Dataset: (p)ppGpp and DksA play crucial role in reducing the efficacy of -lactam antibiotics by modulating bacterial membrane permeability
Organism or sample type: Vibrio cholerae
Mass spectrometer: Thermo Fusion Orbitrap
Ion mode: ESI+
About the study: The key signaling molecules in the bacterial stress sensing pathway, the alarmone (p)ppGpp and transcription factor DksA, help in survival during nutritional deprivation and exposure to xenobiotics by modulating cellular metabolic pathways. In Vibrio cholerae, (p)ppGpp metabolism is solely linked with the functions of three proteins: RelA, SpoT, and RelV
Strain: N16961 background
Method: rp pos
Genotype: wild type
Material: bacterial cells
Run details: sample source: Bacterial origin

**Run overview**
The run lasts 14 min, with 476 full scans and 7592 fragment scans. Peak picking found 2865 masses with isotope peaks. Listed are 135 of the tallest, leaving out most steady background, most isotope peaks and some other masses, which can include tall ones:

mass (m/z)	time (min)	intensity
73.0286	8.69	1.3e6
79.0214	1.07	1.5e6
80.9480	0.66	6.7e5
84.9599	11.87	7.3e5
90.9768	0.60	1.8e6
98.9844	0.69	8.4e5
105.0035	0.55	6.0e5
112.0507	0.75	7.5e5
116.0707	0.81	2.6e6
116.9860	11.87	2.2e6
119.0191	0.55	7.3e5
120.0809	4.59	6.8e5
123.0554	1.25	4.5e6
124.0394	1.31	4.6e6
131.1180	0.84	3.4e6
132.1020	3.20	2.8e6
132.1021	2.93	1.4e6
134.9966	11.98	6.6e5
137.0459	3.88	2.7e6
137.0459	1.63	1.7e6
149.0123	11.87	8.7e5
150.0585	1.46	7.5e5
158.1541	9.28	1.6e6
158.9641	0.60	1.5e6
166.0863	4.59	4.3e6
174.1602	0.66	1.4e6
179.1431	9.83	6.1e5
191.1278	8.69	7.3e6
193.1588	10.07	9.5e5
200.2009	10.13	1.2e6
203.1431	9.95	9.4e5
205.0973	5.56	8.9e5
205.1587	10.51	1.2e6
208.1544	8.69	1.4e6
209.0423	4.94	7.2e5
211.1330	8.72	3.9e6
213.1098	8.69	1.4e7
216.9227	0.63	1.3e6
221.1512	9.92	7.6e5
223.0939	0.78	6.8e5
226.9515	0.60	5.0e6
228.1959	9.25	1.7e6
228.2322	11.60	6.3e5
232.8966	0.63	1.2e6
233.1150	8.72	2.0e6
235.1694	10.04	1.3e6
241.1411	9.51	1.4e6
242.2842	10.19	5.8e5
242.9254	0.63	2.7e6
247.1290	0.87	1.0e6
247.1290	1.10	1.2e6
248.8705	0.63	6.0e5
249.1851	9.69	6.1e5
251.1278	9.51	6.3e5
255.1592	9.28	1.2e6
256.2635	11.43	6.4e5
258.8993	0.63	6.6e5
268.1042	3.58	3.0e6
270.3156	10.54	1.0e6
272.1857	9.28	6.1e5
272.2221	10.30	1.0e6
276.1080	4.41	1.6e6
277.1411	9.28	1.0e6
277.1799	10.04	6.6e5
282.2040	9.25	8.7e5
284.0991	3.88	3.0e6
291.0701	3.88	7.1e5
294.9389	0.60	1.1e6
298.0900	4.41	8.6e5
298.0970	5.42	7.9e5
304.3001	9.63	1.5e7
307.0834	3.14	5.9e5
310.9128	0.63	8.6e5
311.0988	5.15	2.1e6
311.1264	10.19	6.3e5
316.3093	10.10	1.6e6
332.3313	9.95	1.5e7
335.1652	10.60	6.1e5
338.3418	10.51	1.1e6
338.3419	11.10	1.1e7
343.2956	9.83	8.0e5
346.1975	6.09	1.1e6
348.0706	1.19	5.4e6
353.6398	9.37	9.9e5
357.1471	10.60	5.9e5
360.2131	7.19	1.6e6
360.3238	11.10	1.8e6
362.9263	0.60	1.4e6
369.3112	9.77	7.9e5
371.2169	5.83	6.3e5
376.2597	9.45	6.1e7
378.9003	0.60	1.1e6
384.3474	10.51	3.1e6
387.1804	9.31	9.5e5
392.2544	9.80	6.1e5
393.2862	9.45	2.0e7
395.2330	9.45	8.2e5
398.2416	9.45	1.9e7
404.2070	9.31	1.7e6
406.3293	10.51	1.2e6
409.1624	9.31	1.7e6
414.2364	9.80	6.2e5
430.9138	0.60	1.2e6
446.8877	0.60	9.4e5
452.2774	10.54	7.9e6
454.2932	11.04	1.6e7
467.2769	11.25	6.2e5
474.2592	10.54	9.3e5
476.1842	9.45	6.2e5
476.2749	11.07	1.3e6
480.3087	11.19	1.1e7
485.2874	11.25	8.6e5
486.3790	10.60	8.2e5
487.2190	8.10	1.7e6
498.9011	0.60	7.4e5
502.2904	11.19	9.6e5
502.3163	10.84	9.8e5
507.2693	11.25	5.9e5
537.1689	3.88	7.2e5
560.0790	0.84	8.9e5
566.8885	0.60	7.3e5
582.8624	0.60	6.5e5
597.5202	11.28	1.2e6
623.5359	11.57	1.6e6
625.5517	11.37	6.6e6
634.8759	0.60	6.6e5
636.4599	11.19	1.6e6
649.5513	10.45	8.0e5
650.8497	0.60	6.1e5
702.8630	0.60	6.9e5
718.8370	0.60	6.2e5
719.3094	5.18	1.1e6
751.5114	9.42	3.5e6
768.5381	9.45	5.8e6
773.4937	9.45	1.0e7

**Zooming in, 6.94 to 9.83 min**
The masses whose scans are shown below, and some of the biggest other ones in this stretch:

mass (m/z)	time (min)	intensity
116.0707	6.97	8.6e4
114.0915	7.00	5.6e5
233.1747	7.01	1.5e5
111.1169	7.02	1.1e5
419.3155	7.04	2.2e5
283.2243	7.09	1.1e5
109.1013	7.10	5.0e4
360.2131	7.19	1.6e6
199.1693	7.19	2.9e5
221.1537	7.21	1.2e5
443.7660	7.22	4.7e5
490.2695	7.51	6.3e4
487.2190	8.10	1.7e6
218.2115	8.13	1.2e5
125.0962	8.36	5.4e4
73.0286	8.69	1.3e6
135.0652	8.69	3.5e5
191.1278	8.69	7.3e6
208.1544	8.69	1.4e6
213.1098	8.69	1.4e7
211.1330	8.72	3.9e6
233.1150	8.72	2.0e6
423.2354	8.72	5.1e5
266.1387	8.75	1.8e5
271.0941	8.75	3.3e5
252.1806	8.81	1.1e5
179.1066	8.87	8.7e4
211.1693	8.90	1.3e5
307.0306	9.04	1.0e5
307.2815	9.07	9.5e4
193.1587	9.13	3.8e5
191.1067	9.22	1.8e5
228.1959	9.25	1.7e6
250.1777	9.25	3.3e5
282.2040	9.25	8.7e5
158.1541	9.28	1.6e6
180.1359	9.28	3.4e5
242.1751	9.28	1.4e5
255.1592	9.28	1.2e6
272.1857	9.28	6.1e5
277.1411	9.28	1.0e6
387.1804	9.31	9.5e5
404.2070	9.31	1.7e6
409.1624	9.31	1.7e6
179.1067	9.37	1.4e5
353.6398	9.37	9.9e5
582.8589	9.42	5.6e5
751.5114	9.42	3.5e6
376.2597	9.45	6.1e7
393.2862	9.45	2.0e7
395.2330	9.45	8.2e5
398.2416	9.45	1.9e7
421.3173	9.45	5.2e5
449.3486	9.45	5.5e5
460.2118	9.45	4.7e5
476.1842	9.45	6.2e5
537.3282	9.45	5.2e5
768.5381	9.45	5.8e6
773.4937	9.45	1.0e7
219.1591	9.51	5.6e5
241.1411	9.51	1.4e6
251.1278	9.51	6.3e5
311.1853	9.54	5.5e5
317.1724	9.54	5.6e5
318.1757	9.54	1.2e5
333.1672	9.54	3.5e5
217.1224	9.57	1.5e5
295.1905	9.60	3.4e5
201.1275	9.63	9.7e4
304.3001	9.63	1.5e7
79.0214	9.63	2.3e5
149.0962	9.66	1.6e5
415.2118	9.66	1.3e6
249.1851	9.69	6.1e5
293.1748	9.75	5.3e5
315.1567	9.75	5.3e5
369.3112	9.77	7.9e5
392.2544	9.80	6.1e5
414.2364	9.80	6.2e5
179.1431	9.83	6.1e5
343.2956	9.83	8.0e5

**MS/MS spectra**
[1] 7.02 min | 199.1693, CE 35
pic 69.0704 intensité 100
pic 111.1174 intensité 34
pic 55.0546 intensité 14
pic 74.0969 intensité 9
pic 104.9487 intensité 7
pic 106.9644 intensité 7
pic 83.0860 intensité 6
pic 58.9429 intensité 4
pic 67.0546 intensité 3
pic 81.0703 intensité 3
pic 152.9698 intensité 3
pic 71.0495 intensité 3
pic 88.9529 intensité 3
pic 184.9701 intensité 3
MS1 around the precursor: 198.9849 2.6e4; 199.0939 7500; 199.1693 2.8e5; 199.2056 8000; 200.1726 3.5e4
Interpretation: Composition C12H23O2+; not identified further.
Peaks: 55.0546 C4H7+; 69.0704 C5H9+; 83.0860 C6H11+; 111.1174 C8H15+ loss of C4H8O2

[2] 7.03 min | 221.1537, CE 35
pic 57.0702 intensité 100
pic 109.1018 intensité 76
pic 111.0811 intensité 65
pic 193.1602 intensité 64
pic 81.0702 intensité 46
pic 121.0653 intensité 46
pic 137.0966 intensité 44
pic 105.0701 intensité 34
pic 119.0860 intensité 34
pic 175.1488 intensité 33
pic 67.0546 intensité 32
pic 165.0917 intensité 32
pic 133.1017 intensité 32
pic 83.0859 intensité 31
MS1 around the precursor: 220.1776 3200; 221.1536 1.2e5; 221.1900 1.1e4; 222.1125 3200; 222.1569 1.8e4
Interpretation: Composition C14H21O2+; not identified further.
Peaks: 57.0702 C4H9+; 67.0546 C5H7+; 81.0702 C6H9+; 83.0859 C6H11+; 105.0701 C8H9+; 109.1018 C8H13+; 111.0811 C7H11O+; 119.0860 C9H11+; 121.0653 C8H9O+; 133.1017 C10H13+ loss of C4H8O2; 137.0966 C9H13O+ loss of C5H8O; 165.0917 C10H13O2+ loss of C4H8; 175.1488 C13H19+ loss of CH2O2; 193.1602 C13H21O+ loss of CO

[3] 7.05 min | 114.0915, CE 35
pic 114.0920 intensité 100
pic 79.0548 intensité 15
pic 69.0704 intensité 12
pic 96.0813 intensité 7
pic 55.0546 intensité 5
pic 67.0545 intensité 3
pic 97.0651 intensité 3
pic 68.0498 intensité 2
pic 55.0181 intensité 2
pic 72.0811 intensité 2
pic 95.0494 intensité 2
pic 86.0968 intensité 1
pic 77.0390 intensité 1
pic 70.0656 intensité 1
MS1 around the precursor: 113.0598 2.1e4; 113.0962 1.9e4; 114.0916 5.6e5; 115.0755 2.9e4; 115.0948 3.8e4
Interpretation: Composition C6H12NO+; not identified further.
Peaks: 55.0181 C3H3O+ loss of C3H9N; 55.0546 C4H7+ loss of C2H5NO; 67.0545 C5H7+ loss of CH5NO; 68.0498 C4H6N+ loss of C2H6O; 69.0704 C5H9+ loss of CH3NO; 70.0656 C4H8N+ loss of C2H4O; 72.0811 C4H10N+ loss of C2H2O; 79.0548 C6H7+ loss of H2O + NH3; 86.0968 C5H12N+ loss of CO; 96.0813 C6H10N+ loss of H2O; 97.0651 C6H9O+ loss of NH3; 114.0920 precursor

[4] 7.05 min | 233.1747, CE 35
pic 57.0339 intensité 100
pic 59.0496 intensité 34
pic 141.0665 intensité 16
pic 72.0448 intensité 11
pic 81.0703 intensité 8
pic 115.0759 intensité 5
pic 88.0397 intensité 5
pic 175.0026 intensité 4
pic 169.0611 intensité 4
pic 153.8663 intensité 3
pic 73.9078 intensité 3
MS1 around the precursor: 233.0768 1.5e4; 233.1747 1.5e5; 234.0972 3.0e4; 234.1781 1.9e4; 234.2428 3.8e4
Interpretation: Composition C12H25O4+; not identified further.
Peaks: 57.0339 C3H5O+; 59.0496 C3H7O+; 81.0703 C6H9+; 115.0759 C6H11O2+

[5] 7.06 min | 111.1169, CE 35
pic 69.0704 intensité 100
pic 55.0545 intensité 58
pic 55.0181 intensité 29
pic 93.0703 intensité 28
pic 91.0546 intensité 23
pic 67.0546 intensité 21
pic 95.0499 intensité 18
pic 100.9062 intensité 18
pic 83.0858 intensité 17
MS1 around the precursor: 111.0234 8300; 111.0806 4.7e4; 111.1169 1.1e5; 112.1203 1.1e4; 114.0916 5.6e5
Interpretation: Composition C8H15+; not identified further.
Peaks: 55.0545 C4H7+ loss of C4H8; 67.0546 C5H7+ loss of C3H8; 69.0704 C5H9+ loss of C3H6; 83.0858 C6H11+ loss of C2H4

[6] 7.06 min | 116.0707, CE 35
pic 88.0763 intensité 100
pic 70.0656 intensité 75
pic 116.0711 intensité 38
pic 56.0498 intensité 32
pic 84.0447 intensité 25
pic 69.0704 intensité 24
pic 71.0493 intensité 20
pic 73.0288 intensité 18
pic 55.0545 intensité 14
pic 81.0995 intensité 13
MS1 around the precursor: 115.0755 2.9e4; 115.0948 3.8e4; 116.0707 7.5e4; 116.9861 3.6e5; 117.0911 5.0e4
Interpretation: Composition C5H10NO2+; not identified further.
Peaks: 55.0545 C4H7+ loss of CH3NO2; 56.0498 C3H6N+ loss of C2H4O2; 70.0656 C4H8N+ loss of CH2O2; 71.0493 C4H7O+ loss of CH3NO; 73.0288 C3H5O2+ loss of C2H5N; 84.0447 C4H6NO+ loss of CH4O; 88.0763 C4H10NO+ loss of CO; 116.0711 precursor

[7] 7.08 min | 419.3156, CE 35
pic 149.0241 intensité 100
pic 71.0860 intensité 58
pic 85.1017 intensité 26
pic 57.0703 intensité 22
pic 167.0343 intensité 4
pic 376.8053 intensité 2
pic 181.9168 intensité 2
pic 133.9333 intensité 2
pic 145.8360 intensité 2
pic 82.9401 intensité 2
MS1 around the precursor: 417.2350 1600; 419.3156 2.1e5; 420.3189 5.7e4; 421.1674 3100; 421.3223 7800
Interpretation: Ion C26H43O4+; neutral C26H42O4, RDBE 6; structure open.
Peaks: 57.0703 C4H9+; 71.0860 C5H11+; 85.1017 C6H13+; 149.0241 C8H5O3+; 167.0343 C8H7O4+

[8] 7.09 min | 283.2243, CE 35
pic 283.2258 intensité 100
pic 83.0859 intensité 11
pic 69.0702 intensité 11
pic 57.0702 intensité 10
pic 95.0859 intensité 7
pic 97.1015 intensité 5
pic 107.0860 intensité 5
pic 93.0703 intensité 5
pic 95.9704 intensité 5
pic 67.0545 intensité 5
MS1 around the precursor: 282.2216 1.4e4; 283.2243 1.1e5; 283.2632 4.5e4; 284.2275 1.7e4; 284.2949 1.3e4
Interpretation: Likely formula C15H32O3 ([M+Na]+, ion C15H32NaO3+). Another ion of the same compound would help confirm this.
Peaks: 57.0702 C4H9+; 67.0545 C5H7+; 69.0702 C5H9+; 83.0859 C6H11+; 93.0703 C7H9+; 95.0859 C7H11+; 97.1015 C7H13+; 107.0860 C8H11+; 283.2258 precursor

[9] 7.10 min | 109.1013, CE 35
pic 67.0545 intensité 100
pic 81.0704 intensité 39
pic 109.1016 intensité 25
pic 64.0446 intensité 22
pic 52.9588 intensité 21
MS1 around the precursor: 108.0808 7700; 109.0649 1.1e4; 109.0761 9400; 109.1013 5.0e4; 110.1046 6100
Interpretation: Composition C8H13+; not identified further. May be an in-source fragment.
Peaks: 67.0545 C5H7+ loss of C3H6; 81.0704 C6H9+ loss of C2H4; 109.1016 precursor

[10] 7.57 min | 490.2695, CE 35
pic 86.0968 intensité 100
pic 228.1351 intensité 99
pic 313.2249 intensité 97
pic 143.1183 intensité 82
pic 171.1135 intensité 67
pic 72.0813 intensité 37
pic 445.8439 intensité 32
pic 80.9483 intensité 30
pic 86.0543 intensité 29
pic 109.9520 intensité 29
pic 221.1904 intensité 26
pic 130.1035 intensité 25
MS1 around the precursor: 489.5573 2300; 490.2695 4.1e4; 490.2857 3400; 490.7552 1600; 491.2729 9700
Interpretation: Likely formula C21H39N5O6S ([M+H]+, ion C21H40N5O6S+).
Peaks: 72.0813 C4H10N+; 86.0968 C5H12N+; 143.1183 C7H15N2O+; 171.1135 C8H15N2O2+; 221.1904 C15H25O+; 228.1351 C10H18N3O3+; 313.2249 C15H29N4O3+

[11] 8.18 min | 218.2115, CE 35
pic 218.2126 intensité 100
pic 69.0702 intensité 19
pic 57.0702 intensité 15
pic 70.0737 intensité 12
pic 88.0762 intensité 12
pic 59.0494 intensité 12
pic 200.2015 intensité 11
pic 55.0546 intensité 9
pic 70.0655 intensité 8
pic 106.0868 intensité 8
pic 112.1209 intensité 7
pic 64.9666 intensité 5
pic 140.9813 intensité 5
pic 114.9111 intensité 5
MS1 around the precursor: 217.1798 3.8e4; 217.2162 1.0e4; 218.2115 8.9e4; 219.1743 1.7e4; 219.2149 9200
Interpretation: Composition C12H28NO2+; not identified further.
Peaks: 55.0546 C4H7+; 57.0702 C4H9+; 59.0494 C3H7O+; 69.0702 C5H9+; 70.0655 C4H8N+; 88.0762 C4H10NO+; 106.0868 C4H12NO2+; 200.2015 C12H26NO+ loss of H2O; 218.2126 precursor
Ranked candidates: 2-[2-hydroxyethyl(octyl)amino]ethanol, CCCCCCCCN(CCO)CCO as [M+H]+: 9%; Dodecanoic acid, CCCCCCCCCCCC(=O)O as [M+NH4]+: 6%; none of these: 85%

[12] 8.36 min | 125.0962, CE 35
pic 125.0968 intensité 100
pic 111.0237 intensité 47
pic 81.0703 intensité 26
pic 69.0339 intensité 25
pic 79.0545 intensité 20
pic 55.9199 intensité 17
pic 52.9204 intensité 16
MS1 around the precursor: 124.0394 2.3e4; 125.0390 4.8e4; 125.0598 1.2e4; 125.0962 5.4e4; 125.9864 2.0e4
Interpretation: Composition C8H13O+; not identified further. The spectrum may be mixed.

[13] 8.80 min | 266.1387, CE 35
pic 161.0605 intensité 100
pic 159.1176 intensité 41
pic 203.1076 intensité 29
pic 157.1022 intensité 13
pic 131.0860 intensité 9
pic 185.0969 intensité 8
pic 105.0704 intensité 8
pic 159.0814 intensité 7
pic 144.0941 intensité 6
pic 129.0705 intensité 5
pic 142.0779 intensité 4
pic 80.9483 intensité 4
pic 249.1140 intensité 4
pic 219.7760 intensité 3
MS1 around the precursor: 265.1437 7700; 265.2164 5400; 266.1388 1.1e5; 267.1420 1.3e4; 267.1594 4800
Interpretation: Composition C14H20NO4+; not identified further.
Peaks: 105.0704 C8H9+; 129.0705 C10H9+; 131.0860 C10H11+; 157.1022 C12H13+; 159.0814 C11H11O+; 159.1176 C12H15+; 161.0605 C10H9O2+; 185.0969 C13H13O+; 203.1076 C13H15O2+ loss of CH5NO2

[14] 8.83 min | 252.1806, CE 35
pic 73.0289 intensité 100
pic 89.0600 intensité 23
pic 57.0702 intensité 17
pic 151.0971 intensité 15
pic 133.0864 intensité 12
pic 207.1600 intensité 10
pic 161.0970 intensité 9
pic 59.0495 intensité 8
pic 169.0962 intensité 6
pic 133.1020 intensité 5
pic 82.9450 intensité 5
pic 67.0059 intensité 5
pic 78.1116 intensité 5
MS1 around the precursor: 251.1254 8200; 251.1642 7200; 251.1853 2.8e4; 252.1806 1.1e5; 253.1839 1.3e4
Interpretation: Composition C11H26NO5+; not identified further.
Peaks: 57.0702 C4H9+; 59.0495 C3H7O+; 73.0289 C3H5O2+; 89.0600 C4H9O2+; 133.0864 C6H13O3+; 133.1020 C10H13+; 151.0971 C6H15O4+; 207.1600 C10H23O4+ loss of CH3NO

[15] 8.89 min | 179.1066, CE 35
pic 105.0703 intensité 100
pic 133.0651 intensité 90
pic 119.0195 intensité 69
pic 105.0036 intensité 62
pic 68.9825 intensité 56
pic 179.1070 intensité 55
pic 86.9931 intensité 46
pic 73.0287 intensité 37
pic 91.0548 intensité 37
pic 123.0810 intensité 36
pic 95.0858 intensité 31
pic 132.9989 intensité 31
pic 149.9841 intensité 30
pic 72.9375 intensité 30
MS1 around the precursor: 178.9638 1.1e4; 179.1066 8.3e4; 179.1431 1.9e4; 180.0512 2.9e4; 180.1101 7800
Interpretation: Composition C11H15O2+; not identified further.
Peaks: 73.0287 C3H5O2+; 91.0548 C7H7+ loss of C4H8O2; 95.0858 C7H11+ loss of C4H4O2; 105.0703 C8H9+ loss of C3H6O2; 123.0810 C8H11O+ loss of C3H4O; 133.0651 C9H9O+ loss of C2H6O; 179.1070 precursor
Ranked candidates for C11H14O2 [M+H]+: Ethyl 3-phenylpropionate, CCOC(=O)CCc1ccccc1: 13%; CC12CCC(=O)C=C1CCCC2=O: 5%; none of these: 82%

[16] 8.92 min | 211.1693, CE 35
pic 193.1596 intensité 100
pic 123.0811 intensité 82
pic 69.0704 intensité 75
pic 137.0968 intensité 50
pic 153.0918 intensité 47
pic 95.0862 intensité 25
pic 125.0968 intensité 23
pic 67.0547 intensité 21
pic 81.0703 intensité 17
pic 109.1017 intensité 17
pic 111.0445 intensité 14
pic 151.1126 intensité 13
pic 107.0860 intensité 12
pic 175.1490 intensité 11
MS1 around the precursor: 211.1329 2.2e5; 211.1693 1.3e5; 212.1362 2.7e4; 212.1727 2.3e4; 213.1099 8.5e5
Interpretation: Likely formula C13H22O2 ([M+H]+, ion C13H23O2+).
Peaks: 67.0547 C5H7+; 69.0704 C5H9+; 81.0703 C6H9+; 95.0862 C7H11+; 107.0860 C8H11+; 109.1017 C8H13+; 111.0445 C6H7O2+; 123.0811 C8H11O+ loss of C5H12O; 125.0968 C8H13O+ loss of C5H10O; 137.0968 C9H13O+ loss of C4H10O; 151.1126 C10H15O+ loss of C3H8O; 153.0918 C9H13O2+ loss of C4H10; 175.1490 C13H19+ loss of 2 H2O; 193.1596 C13H21O+ loss of H2O

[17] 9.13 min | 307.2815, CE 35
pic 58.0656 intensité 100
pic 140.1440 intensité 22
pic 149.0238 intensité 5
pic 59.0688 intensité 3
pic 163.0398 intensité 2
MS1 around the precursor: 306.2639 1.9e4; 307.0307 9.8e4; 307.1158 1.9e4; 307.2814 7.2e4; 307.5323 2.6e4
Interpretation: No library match. Formula: undetermined. By mass alone: 58.0656 C3H8N+. The spectrum may be mixed.

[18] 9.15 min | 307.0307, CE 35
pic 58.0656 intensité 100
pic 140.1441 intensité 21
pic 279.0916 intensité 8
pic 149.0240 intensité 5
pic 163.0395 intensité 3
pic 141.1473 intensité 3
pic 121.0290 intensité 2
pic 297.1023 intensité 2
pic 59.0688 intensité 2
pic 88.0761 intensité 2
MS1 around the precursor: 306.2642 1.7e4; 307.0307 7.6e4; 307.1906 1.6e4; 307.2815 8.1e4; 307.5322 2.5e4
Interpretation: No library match. Candidate ion formulas, none certain: C14H12ClN2O2S+ 0.23. By mass alone: 58.0656 C3H8N+. The spectrum may be mixed.

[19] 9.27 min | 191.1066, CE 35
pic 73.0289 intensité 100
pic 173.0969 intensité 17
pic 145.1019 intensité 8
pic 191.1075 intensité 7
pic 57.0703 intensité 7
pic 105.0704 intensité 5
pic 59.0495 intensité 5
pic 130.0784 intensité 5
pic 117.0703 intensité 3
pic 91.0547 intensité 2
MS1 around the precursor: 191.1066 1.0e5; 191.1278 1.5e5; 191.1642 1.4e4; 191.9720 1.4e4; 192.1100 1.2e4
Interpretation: Composition C12H15O2+; not identified further.
Peaks: 57.0703 C4H9+; 59.0495 C3H7O+; 73.0289 C3H5O2+; 105.0704 C8H9+ loss of C4H6O2; 145.1019 C11H13+ loss of CH2O2; 173.0969 C12H13O+ loss of H2O; 191.1075 precursor

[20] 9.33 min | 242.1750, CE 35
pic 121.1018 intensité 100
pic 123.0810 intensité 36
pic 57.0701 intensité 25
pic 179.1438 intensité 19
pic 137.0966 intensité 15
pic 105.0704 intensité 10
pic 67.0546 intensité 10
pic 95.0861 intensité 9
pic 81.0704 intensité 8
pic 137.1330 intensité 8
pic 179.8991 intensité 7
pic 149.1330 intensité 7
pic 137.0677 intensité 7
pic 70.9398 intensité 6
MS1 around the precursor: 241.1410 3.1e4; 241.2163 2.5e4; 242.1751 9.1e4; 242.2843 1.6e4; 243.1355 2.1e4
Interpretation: Composition C13H24NO3+; not identified further.
Peaks: 57.0701 C4H9+; 67.0546 C5H7+; 81.0704 C6H9+; 95.0861 C7H11+; 105.0704 C8H9+; 121.1018 C9H13+; 123.0810 C8H11O+; 137.0966 C9H13O+; 137.1330 C10H17+; 149.1330 C11H17+ loss of C2H7NO3; 179.1438 C12H19O+ loss of CH5NO2

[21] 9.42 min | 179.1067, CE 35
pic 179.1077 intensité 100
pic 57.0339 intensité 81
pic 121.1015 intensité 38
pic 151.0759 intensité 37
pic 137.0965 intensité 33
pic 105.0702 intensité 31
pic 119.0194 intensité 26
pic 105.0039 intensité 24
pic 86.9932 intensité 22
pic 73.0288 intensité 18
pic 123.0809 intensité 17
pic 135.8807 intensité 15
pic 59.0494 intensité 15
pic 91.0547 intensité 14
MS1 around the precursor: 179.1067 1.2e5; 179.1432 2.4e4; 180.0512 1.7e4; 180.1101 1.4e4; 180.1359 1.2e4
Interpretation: Composition C11H15O2+; not identified further.
Peaks: 57.0339 C3H5O+; 59.0494 C3H7O+; 73.0288 C3H5O2+; 91.0547 C7H7+ loss of C4H8O2; 105.0702 C8H9+ loss of C3H6O2; 121.1015 C9H13+ loss of C2H2O2; 123.0809 C8H11O+ loss of C3H4O; 137.0965 C9H13O+ loss of C2H2O; 151.0759 C9H11O2+ loss of C2H4; 179.1077 precursor
Ranked candidates for C11H14O2 [M+H]+: Ethyl 3-phenylpropionate, CCOC(=O)CCc1ccccc1: 6%; 1-phenylethyl propionate, CCC(=O)OC(C)c1ccccc1: 4%; none of these: 90%

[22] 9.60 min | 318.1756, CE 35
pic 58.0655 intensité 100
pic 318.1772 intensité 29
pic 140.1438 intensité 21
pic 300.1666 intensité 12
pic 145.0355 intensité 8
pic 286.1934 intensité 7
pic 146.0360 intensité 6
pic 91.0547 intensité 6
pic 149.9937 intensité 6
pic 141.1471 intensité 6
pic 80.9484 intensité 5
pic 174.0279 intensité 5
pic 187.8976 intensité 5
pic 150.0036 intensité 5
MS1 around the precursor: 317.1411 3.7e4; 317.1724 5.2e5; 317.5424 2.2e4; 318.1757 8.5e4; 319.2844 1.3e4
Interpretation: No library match. Formula: undetermined. Mass differences fit H2O to 300.1666. By mass alone: 140.1438 C9H18N+, 91.0547 C7H7+, 58.0655 C3H8N+.

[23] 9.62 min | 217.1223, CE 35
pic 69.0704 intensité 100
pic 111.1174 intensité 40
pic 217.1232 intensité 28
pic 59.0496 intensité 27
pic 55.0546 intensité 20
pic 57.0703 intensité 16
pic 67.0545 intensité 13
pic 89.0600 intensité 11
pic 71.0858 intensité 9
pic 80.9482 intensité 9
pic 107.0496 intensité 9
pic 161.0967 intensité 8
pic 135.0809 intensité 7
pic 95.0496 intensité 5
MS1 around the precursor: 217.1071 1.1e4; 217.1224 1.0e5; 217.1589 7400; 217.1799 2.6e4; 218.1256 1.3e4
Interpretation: Composition C14H17O2+; not identified further.
Peaks: 55.0546 C4H7+; 57.0703 C4H9+; 59.0496 C3H7O+; 67.0545 C5H7+; 69.0704 C5H9+; 71.0858 C5H11+; 95.0496 C6H7O+; 107.0496 C7H7O+; 135.0809 C9H11O+ loss of C5H6O; 161.0967 C11H13O+ loss of C3H4O; 217.1232 precursor

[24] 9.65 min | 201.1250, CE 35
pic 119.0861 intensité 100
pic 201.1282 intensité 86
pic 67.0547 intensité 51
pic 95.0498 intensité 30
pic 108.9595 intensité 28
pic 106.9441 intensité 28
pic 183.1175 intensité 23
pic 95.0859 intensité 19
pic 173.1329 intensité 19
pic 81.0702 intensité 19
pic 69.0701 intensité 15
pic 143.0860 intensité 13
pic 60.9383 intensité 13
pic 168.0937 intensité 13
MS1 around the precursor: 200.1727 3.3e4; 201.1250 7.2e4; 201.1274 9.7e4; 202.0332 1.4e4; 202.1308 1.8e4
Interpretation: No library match. Formula: undetermined. By mass alone: 143.0860 C11H11+, 119.0861 C9H11+, 95.0859 C7H11+, 95.0498 C6H7O+, 81.0702 C6H9+, 69.0701 C5H9+, 67.0547 C5H7+. The spectrum may be mixed.

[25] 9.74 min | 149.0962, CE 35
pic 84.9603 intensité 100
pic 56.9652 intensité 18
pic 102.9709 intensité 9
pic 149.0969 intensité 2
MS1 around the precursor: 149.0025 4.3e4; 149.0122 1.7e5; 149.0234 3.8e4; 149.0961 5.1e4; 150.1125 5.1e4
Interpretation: Ion formula probably C10H13O+. Much of the strong signal is not assigned to this ion. The spectrum may be mixed.

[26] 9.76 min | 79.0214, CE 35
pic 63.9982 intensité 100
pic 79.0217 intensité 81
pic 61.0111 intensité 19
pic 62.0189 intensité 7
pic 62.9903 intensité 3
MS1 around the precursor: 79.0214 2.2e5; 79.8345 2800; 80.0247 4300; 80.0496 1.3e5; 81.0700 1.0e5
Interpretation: [M+H]+ of C2H6OS: Dimethyl sulfoxide, C[S+](C)[O-].
Peaks: 61.0111 C2H5S+ loss of H2O; 79.0217 precursor
Ranked candidates for C2H6OS [M+H]+: Dimethyl sulfoxide, C[S+](C)[O-]: 90%; none of these: 10%

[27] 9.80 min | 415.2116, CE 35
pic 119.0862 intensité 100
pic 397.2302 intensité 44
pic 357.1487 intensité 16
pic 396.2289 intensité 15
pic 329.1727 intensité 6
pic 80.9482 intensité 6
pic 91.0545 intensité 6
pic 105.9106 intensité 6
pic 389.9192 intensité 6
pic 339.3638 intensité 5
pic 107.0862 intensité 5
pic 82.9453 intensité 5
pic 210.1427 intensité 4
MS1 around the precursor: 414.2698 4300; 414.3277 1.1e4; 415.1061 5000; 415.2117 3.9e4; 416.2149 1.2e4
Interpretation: Ion formula probably C24H31O6+.
Peaks: 91.0545 C7H7+; 107.0862 C8H11+; 119.0862 C9H11+
Ranked candidates: Schizandrin, COc1cc2c(c(OC)c1OC)-c1c(cc(OC)c(OC)c1OC)CC(C)(O)C(C)C2 as [M+H-H2O]+: 23%; CCc1ccc(C2OC3COC(c4ccc(CC)cc4)OC3C(C(O)CO)O2)cc1 as [M+H]+: 4%; Dimethyldibenzylidene sorbitol, Cc1ccc(C2OC3COC(c4ccc(C)c(C)c4)OC3C(C(O)CO)O2)cc1C as [M+H]+: 4%; none of these: 69%

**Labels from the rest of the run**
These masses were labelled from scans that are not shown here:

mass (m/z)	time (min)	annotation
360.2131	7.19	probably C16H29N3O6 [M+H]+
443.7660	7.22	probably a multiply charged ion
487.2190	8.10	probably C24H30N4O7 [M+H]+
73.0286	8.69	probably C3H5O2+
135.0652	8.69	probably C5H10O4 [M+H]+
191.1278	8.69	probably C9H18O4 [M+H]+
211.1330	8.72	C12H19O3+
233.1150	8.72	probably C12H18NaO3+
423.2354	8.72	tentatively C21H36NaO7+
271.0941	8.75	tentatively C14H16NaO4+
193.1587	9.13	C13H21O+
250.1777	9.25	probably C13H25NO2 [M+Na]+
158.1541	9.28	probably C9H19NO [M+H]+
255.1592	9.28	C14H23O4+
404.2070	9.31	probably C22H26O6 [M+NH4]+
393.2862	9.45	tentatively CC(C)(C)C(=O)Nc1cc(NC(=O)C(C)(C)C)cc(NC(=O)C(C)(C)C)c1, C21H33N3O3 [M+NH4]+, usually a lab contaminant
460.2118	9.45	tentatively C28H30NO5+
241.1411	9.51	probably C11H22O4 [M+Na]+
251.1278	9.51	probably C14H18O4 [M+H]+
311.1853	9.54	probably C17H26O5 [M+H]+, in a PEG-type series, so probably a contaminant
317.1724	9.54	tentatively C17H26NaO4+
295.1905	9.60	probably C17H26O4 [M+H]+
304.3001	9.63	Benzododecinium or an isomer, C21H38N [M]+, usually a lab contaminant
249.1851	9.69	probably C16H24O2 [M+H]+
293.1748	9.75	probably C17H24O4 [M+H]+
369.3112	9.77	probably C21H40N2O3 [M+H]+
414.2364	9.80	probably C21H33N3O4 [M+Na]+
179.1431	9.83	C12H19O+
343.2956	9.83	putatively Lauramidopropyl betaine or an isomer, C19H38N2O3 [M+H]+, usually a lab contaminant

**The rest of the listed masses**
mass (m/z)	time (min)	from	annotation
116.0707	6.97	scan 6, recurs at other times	C5H10NO2+ (perhaps background, or a peak's tail)
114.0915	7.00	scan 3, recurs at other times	C6H12NO+ (perhaps background, or a peak's tail)
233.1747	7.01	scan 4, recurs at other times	C12H25O4+ (perhaps background, or a peak's tail)
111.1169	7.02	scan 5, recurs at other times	C8H15+ (perhaps background, or a peak's tail)
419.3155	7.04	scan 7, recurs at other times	C26H43O4+ (perhaps background, or a peak's tail)
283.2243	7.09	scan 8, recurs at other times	probably C15H32O3 [M+Na]+ (perhaps background, or a peak's tail)
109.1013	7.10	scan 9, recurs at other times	C8H13+ (perhaps background, or a peak's tail)
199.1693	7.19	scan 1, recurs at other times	C12H23O2+ (perhaps background, or a peak's tail)
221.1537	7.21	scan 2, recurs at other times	C14H21O2+ (perhaps background, or a peak's tail)
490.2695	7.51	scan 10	probably C21H39N5O6S [M+H]+
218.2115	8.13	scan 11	C12H28NO2+
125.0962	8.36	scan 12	probably C8H13O+ (the spectrum may be mixed)
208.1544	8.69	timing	probably [M+NH4]+ of the molecule that gives 191.1278 (C9H18O4)
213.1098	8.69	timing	probably [M+Na]+ of the molecule that gives 191.1278 (C9H18O4)
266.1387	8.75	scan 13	C14H20NO4+
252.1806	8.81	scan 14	C11H26NO5+
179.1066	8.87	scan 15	C11H15O2+, in a PEG-type series, so probably a contaminant
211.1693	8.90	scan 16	probably C13H22O2 [M+H]+
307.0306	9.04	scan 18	unlabelled
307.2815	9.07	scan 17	unlabelled
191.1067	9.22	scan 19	C12H15O2+
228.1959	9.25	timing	probably [M+H]+ of the molecule that gives 250.1777 (C13H25NO2)
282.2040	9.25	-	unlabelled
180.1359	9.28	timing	probably [M+Na]+ of the molecule that gives 158.1541 (C9H19NO)
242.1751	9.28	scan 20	C13H24NO3+
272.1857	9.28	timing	probably [M+NH4]+ of the molecule that gives 255.1592 (C14H22O4)
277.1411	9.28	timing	probably [M+Na]+ of the molecule that gives 255.1592 (C14H22O4)
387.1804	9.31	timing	probably [M+H]+ of the molecule that gives 404.2070 (C22H26O6)
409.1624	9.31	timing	probably [M+Na]+ of the molecule that gives 404.2070 (C22H26O6)
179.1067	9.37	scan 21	C11H15O2+, in a PEG-type series, so probably a contaminant
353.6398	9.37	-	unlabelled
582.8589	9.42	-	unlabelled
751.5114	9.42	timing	probably [2M+H]+ of the molecule that gives 393.2862 (C21H33N3O3), usually a lab contaminant
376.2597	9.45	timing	probably [M+H]+ of the molecule that gives 393.2862 (C21H33N3O3), usually a lab contaminant
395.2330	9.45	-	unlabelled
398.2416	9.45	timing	probably [M+Na]+ of the molecule that gives 393.2862 (C21H33N3O3), usually a lab contaminant
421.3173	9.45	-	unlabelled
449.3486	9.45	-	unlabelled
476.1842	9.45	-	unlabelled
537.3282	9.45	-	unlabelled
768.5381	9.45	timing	probably [2M+NH4]+ of the molecule that gives 393.2862 (C21H33N3O3), usually a lab contaminant
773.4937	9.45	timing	probably [2M+Na]+ of the molecule that gives 393.2862 (C21H33N3O3), usually a lab contaminant
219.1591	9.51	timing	probably [M+H]+ of the molecule that gives 241.1411 (C11H22O4)
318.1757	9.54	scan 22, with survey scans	probably an isotope peak of 317.1724
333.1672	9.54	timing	probably [M+Na]+ of the molecule that gives 311.1853 (C17H26O5), in a PEG-type series, so probably a contaminant
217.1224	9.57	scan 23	C14H17O2+
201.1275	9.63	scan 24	unlabelled
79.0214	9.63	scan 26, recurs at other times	Dimethyl sulfoxide, C2H6OS [M+H]+, usually a lab contaminant (perhaps background, or a peak's tail)
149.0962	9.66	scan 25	tentatively C10H13O+ (the spectrum may be mixed)
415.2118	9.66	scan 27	tentatively C24H31O6+
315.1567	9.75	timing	probably [M+Na]+ of the molecule that gives 293.1748 (C17H24O4)
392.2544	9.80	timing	probably [M+H]+ of the molecule that gives 414.2364 (C21H33N3O4)

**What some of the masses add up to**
- At 8.69 min, 3 masses probably come from one molecule, C9H18O4: 191.1278 [M+H]+, 213.1098 [M+Na]+ and 208.1544 [M+NH4]+.
- At 9.25 min, 2 masses probably come from one molecule, C13H25NO2: 250.1777 [M+Na]+ and 228.1959 [M+H]+.
- At 9.28 min, 2 masses probably come from one molecule, C9H19NO: 158.1541 [M+H]+ and 180.1359 [M+Na]+.
- At 9.28 min, 3 masses probably come from one molecule, C14H22O4: 255.1592 [M+H]+, 277.1411 [M+Na]+ and 272.1857 [M+NH4]+.
- At 9.31 min, 3 masses probably come from one molecule, C22H26O6: 404.2070 [M+NH4]+, 387.1804 [M+H]+ and 409.1624 [M+Na]+.
- At 9.45 min, 6 masses probably come from one molecule, tentatively CC(C)(C)C(=O)Nc1cc(NC(=O)C(C)(C)C)cc(NC(=O)C(C)(C)C)c1 (C21H33N3O3), usually a lab contaminant: 393.2862 [M+NH4]+, 376.2597 [M+H]+, 398.2416 [M+Na]+, 751.5114 [2M+H]+, 773.4937 [2M+Na]+ and 768.5381 [2M+NH4]+.
- At 9.51 min, 2 masses probably come from one molecule, C11H22O4: 241.1411 [M+Na]+ and 219.1591 [M+H]+.
- At 9.54 min, 2 masses probably come from one molecule, C17H26O5, in a PEG-type series, so probably a contaminant: 311.1853 [M+H]+ and 333.1672 [M+Na]+.
- At 9.75 min, 2 masses probably come from one molecule, C17H24O4: 293.1748 [M+H]+ and 315.1567 [M+Na]+.
- At 9.80 min, 2 masses probably come from one molecule, C21H33N3O4: 414.2364 [M+Na]+ and 392.2544 [M+H]+.